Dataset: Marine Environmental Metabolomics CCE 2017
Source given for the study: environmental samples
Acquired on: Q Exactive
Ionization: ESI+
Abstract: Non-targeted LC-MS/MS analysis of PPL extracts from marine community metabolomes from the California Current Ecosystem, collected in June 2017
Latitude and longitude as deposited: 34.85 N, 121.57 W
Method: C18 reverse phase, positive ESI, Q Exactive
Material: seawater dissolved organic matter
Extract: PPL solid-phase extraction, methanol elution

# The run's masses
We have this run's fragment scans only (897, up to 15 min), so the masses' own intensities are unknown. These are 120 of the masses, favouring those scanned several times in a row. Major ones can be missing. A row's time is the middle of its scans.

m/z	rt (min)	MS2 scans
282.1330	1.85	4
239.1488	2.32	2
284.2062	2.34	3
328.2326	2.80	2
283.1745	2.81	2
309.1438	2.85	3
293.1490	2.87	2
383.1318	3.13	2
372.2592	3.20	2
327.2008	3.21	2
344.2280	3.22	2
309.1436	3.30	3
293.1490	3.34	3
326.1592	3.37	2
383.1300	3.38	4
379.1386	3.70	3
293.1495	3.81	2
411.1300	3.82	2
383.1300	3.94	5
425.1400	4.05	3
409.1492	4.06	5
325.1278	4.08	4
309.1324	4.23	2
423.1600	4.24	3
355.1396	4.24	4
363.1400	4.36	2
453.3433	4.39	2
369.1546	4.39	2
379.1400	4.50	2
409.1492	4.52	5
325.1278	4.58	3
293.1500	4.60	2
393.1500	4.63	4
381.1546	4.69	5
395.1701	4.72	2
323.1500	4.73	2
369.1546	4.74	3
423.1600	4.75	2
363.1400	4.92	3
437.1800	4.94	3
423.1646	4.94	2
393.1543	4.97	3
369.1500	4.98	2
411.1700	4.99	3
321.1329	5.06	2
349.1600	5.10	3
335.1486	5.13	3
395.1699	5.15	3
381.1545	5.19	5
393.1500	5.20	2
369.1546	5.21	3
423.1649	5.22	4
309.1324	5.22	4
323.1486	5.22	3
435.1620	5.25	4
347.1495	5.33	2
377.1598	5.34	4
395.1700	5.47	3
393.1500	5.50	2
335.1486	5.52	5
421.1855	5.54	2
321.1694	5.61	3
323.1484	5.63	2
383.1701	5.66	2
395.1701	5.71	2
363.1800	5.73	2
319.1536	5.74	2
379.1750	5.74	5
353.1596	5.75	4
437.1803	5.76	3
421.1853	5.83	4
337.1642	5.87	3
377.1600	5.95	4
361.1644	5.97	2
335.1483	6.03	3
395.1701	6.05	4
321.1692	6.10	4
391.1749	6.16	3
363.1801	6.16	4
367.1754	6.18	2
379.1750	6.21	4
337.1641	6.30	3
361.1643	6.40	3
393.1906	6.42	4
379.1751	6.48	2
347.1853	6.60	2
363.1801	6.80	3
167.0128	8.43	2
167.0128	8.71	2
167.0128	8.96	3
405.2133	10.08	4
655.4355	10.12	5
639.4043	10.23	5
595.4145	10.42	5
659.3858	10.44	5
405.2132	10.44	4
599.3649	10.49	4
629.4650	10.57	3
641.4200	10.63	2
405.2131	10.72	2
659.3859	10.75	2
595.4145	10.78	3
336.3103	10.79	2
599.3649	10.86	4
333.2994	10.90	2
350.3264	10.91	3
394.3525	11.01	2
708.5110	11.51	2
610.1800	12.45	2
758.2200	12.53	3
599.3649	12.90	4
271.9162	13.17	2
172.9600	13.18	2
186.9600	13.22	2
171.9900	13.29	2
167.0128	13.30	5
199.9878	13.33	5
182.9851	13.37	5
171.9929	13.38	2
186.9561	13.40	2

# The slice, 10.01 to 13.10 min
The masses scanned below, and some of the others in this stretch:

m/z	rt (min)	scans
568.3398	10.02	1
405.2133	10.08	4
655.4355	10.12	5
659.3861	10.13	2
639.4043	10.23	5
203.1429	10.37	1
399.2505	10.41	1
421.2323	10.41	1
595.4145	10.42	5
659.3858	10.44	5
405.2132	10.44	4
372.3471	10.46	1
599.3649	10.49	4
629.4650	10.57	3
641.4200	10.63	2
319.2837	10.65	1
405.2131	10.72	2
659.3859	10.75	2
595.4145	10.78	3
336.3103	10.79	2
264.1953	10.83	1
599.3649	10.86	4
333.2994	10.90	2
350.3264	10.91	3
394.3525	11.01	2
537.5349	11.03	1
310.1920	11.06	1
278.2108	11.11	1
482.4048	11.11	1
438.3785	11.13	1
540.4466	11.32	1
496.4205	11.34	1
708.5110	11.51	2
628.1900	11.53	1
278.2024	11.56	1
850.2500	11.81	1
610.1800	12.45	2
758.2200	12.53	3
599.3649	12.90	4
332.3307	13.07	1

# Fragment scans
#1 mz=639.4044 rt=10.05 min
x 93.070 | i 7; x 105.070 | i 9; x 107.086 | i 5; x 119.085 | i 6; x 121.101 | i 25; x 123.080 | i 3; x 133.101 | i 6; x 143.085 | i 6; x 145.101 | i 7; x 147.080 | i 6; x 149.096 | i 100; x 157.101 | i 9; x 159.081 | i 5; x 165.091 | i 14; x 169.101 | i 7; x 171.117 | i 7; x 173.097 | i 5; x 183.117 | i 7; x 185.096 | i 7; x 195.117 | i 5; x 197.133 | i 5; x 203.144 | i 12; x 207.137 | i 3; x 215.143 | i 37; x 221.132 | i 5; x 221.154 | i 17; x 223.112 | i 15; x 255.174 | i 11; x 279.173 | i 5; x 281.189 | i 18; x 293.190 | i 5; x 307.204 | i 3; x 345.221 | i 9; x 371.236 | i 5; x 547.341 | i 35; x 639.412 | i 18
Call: Best ion formula, uncertain: C42H55O5+.
Peaks:
- 639.412 C42H55O5+ precursor
- 547.341 C35H47O5+ (C7H8 lost)
- 345.221 C25H29O+
- 293.190 C21H25O+
- 281.189 C20H25O+
- 255.174 C18H23O+
- 223.112 C16H15O+
- 221.154 C14H21O2+
- 221.132 C17H17+
- 215.143 C15H19O+
- 203.144 C14H19O+
- 197.133 C15H17+
- 195.117 C15H15+
- 185.096 C13H13O+
- 183.117 C14H15+
- 173.097 C12H13O+
- 171.117 C13H15+
- 169.101 C13H13+
- 165.091 C10H13O2+
- 159.081 C11H11O+
- 149.096 C10H13O+
- 147.080 C10H11O+
- 145.101 C11H13+
- 143.085 C11H11+
- 133.101 C10H13+
- 121.101 C9H13+
- 119.085 C9H11+
- 107.086 C8H11+
- 105.070 C8H9+
- 93.070 C7H9+

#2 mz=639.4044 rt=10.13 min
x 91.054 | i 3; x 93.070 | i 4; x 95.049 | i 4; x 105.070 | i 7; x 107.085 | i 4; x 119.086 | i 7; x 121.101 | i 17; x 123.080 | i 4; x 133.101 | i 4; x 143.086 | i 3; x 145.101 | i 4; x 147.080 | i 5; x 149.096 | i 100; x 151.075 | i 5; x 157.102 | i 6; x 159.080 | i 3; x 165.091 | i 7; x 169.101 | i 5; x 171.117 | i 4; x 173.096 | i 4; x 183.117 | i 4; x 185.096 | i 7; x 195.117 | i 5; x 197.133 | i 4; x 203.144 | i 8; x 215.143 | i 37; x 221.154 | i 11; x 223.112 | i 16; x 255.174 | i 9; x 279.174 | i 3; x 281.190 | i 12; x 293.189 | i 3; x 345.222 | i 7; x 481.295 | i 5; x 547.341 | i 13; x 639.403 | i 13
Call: Best ion formula, uncertain: C42H55O5+.
Peaks:
- 639.403 C42H55O5+ precursor
- 547.341 C35H47O5+ (C7H8 lost)
- 481.295 C30H41O5+
- 345.222 C25H29O+
- 281.190 C20H25O+
- 255.174 C18H23O+
- 223.112 C16H15O+
- 221.154 C14H21O2+
- 215.143 C15H19O+
- 203.144 C14H19O+
- 195.117 C15H15+
- 185.096 C13H13O+
- 173.096 C12H13O+
- 169.101 C13H13+
- 165.091 C10H13O2+
- 151.075 C9H11O2+
- 149.096 C10H13O+
- 147.080 C10H11O+
- 145.101 C11H13+
- 123.080 C8H11O+
- 121.101 C9H13+
- 119.086 C9H11+
- 107.085 C8H11+
- 105.070 C8H9+

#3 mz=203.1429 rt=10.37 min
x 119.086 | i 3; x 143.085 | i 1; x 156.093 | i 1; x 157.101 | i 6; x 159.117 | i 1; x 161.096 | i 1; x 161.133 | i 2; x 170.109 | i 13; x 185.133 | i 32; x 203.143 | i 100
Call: Ion formula C14H19O+; adduct and structure open.
Peaks:
- 203.143 C14H19O+ precursor
- 185.133 C14H17+ (H2O lost)
- 170.109 C13H14+•
- 161.133 C12H17+ (C2H2O lost)
- 159.117 C12H15+ (C2H4O lost)
- 119.086 C9H11+ (C5H8O lost)

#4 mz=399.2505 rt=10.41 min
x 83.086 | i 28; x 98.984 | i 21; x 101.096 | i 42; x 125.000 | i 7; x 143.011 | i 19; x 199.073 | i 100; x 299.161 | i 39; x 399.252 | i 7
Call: C18H39O7P, seen as [M+H]+. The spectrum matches Tri(butoxyethyl)phosphate, CCCCOCCOP(=O)(OCCOCCCC)OCCOCCCC (MSI level 2). Class: Organic phosphoric acids and derivatives.
Peaks:
- 399.252 C18H40O7P+ precursor
- 299.161 C12H28O6P+ (*OP(=O)(OCCOCCCC)OCCOCCCC)
- 199.073 C6H16O5P+
- 143.011 C2H8O5P+
- 125.000 C2H6O4P+
- 101.096 C6H13O+ (*CCOCCCC)
- 98.984 H4O4P+
- 83.086 C6H11+

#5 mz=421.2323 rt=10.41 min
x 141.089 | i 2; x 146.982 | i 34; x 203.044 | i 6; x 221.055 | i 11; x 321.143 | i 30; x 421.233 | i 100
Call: Elutes with scan 4, and the two masses fit one molecule, C18H39O7P, as [M+H]+ there and [M+Na]+ here. So this ion is probably C18H39NaO7P+.
Chance of each structure for C18H39O7P [M+Na]+:
- Tri(butoxyethyl)phosphate, CCCCOCCOP(=O)(OCCOCCCC)OCCOCCCC 0.17
- none of these 0.83
Peaks:
- 421.233 C18H39NaO7P+ precursor
- 321.143 C12H27NaO6P+
- 221.055 C6H15NaO5P+
- 203.044 C6H13NaO4P+
- 146.982 C2H5NaO4P+
- 141.089 C6H14NaO2+

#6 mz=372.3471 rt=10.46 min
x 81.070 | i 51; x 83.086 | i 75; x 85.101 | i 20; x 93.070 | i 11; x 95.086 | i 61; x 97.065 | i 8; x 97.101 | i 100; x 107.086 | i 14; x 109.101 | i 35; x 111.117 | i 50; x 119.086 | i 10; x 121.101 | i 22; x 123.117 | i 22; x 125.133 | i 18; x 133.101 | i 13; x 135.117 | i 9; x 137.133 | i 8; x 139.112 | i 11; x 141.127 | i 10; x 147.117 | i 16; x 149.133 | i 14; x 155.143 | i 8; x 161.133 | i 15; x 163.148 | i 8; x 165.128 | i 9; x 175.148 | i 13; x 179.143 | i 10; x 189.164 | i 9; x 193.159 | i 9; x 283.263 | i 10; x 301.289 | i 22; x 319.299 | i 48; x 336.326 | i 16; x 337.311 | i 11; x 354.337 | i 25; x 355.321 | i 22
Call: Ion formula C22H46NO3+; adduct and structure open.
Peaks:
- 355.321 C22H43O3+ (NH3 lost)
- 354.337 C22H44NO2+ (H2O lost)
- 337.311 C22H41O2+ (H2O + NH3 lost)
- 336.326 C22H42NO+ (2 H2O lost)
- 319.299 C22H39O+ (2 H2O + NH3 lost)
- 301.289 C22H37+
- 283.263 C18H35O2+ (C4H11NO lost)
- 193.159 C13H21O+
- 189.164 C14H21+
- 179.143 C12H19O+
- 175.148 C13H19+
- 165.128 C11H17O+
- 163.148 C12H19+
- 161.133 C12H17+
- 155.143 C10H19O+
- 149.133 C11H17+
- 147.117 C11H15+
- 141.127 C9H17O+
- 139.112 C9H15O+
- 137.133 C10H17+
- 135.117 C10H15+
- 133.101 C10H13+
- 125.133 C9H17+
- 123.117 C9H15+
- 121.101 C9H13+
- 119.086 C9H11+
- 111.117 C8H15+
- 109.101 C8H13+
- 107.086 C8H11+
- 97.101 C7H13+
- 97.065 C6H9O+
- 95.086 C7H11+
- 93.070 C7H9+
- 85.101 C6H13+
- 83.086 C6H11+
- 81.070 C6H9+

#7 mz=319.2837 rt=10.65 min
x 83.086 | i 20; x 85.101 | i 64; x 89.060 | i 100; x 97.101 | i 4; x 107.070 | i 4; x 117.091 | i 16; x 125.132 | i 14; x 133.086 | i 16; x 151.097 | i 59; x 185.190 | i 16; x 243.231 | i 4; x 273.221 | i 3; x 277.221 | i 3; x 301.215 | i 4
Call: Ion formula C18H39O4+; adduct and structure open. Class: Organooxygen compounds.
Peaks:
- 243.231 C15H31O2+ (C3H8O2 lost)
- 185.190 C12H25O+
- 151.097 C6H15O4+
- 125.132 C9H17+
- 117.091 C6H13O2+
- 107.070 C4H11O3+
- 85.101 C6H13+
- 83.086 C6H11+

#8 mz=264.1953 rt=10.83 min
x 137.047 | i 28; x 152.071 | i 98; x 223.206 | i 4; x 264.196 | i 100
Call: Likely formula C16H25NO2 ([M+H]+, ion C16H26NO2+). Class: Benzene and substituted derivatives.
Peaks:
- 264.196 C16H26NO2+ precursor
- 152.071 C8H10NO2+
- 137.047 C7H7NO2+•

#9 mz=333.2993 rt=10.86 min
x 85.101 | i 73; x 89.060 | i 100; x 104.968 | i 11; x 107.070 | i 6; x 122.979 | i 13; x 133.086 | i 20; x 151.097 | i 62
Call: Ion formula C19H41O4+; adduct and structure open. Class: Organooxygen compounds.
Peaks:
- 151.097 C6H15O4+
- 107.070 C4H11O3+
- 85.101 C6H13+

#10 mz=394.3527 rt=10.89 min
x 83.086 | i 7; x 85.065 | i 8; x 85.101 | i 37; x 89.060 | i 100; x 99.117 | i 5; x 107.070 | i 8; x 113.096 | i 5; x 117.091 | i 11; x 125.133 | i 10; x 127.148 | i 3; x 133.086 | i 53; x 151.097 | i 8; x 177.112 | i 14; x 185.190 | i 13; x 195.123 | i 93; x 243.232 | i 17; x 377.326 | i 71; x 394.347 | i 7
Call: Likely formula C21H44O5 ([M+NH4]+, ion C21H48NO5+). Class: Organooxygen compounds.
Chance of each structure for C21H44O5 [M+NH4]+:
- 2-[2-[2-(2-tridecoxyethoxy)ethoxy]ethoxy]ethanol, CCCCCCCCCCCCCOCCOCCOCCOCCO 0.39
- 2-[2-[2-[2-(11-methyldodecoxy)ethoxy]ethoxy]ethoxy]ethanol, CC(C)CCCCCCCCCCOCCOCCOCCOCCO 0.11
- CCCCCCCCCC(C)CCOCCOCCOCCOCCO (in silico) 0.03
- none of these 0.47
Peaks:
- 377.326 C21H45O5+ (NH3 lost)
- 195.123 C8H19O5+
- 185.190 C12H25O+
- 151.097 C6H15O4+
- 125.133 C9H17+
- 117.091 C6H13O2+
- 113.096 C7H13O+
- 107.070 C4H11O3+
- 99.117 C7H15+
- 85.101 C6H13+
- 85.065 C5H9O+
- 83.086 C6H11+

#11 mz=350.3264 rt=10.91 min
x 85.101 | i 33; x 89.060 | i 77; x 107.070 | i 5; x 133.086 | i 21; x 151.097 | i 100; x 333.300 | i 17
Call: Tentatively 2-[2-(2-tridecoxyethoxy)ethoxy]ethanol, CCCCCCCCCCCCCOCCOCCOCCO or a related isomer (C19H40O4, [M+NH4]+). Class: Organooxygen compounds.
Peaks:
- 333.300 C19H41O4+ (NH3 lost)
- 151.097 C6H15O4+
- 107.070 C4H11O3+
- 85.101 C6H13+

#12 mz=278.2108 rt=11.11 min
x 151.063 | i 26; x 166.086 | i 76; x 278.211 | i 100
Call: Level 2: 2-Ethylhexyl 4-(dimethylamino)benzoate | C17H27NO2 | [M+H]+ | c1(N(C)C)ccc(C(=O)OCC(CC)CCCC)cc1 Ambiguous: Terbucarb (CNC(=O)Oc1c(C(C)(C)C)cc(C)cc1C(C)(C)C) fits too. Compound class: Benzenoids / Benzene and substituted derivatives.
Peaks:
- 278.211 C17H28NO2+ precursor
- 166.086 C9H12NO2+
- 151.063 C8H9NO2+•

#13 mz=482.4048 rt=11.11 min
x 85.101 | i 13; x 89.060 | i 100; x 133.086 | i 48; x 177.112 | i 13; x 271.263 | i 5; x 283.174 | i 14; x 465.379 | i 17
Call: Likely formula C25H52O7 ([M+NH4]+, ion C25H56NO7+). Class: Organooxygen compounds.
Peaks:
- 465.379 C25H53O7+ (NH3 lost)
- 283.174 C12H27O7+
- 85.101 C6H13+

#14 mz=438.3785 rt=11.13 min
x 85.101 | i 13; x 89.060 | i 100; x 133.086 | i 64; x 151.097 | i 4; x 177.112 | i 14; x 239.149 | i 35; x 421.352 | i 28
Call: Likely formula C23H48O6 ([M+NH4]+, ion C23H52NO6+). Class: Organooxygen compounds.
Peaks:
- 421.352 C23H49O6+ (NH3 lost)
- 239.149 C10H23O6+
- 85.101 C6H13+

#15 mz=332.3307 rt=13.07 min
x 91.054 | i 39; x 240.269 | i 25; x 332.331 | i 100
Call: Benzyl-dimethyl-tetradecylammonium, CCCCCCCCCCCCCC[N+](C)(C)Cc1ccccc1 or a close isomer (C23H42N, [M]+). Class: Benzene and substituted derivatives.
Peaks:
- 332.331 C23H42N+ precursor
- 240.269 C16H34N+ (C7H8 lost)
- 91.054 C7H7+

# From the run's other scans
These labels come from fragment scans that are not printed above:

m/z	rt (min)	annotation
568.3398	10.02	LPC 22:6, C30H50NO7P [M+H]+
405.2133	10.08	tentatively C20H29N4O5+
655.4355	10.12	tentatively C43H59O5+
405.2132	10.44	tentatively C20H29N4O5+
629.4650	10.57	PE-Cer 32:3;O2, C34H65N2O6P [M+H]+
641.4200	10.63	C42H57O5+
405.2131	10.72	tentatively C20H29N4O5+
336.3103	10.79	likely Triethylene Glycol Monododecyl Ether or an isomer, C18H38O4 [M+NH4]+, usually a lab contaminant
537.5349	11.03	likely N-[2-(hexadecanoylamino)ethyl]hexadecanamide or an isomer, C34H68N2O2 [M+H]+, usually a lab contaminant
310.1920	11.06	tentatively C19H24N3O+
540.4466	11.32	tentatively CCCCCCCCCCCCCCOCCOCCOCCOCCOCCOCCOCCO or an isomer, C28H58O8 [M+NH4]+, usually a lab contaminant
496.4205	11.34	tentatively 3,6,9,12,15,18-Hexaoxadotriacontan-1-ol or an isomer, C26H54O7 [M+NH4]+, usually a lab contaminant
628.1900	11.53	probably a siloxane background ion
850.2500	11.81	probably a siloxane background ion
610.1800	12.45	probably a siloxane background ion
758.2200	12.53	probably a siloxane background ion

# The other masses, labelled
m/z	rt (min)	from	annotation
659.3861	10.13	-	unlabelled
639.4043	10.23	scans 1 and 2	tentatively C42H55O5+
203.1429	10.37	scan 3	C14H19O+
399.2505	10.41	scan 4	putatively Tri(butoxyethyl)phosphate, C18H39O7P [M+H]+, usually a lab contaminant
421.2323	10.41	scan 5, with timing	probably [M+Na]+ of the molecule that gives 399.2505 (putatively Tri(butoxyethyl)phosphate), usually a lab contaminant
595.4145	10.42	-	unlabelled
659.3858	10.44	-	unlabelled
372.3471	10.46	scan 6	C22H46NO3+
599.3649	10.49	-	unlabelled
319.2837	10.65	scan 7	C18H39O4+
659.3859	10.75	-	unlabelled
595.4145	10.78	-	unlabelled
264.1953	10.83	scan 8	probably C16H25NO2 [M+H]+
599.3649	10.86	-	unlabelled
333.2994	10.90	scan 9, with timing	probably [M+H]+ of the molecule that gives 350.3264 (tentatively 2-[2-(2-tridecoxyethoxy)ethoxy]ethanol or an isomer), usually a lab contaminant
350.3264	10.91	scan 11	tentatively 2-[2-(2-tridecoxyethoxy)ethoxy]ethanol or an isomer, C19H40O4 [M+NH4]+, usually a lab contaminant
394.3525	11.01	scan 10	probably C21H44O5 [M+NH4]+
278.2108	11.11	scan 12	putatively 2-Ethylhexyl 4-(dimethylamino)benzoate or an isomer, C17H27NO2 [M+H]+
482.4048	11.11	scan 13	probably C25H52O7 [M+NH4]+
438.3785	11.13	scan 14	probably C23H48O6 [M+NH4]+
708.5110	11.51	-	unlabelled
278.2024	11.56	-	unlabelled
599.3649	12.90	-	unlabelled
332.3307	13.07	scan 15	Benzyl-dimethyl-tetradecylammonium or an isomer, C23H42N [M]+, usually a lab contaminant

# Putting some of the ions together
- At 10.41 min, 2 masses probably come from one molecule, putatively Tri(butoxyethyl)phosphate (C18H39O7P), usually a lab contaminant: 399.2505 [M+H]+ and 421.2323 [M+Na]+.
- At 10.91 min, 2 masses probably come from one molecule, tentatively 2-[2-(2-tridecoxyethoxy)ethoxy]ethanol or an isomer (C19H40O4), usually a lab contaminant: 350.3264 [M+NH4]+ and 333.2994 [M+H]+.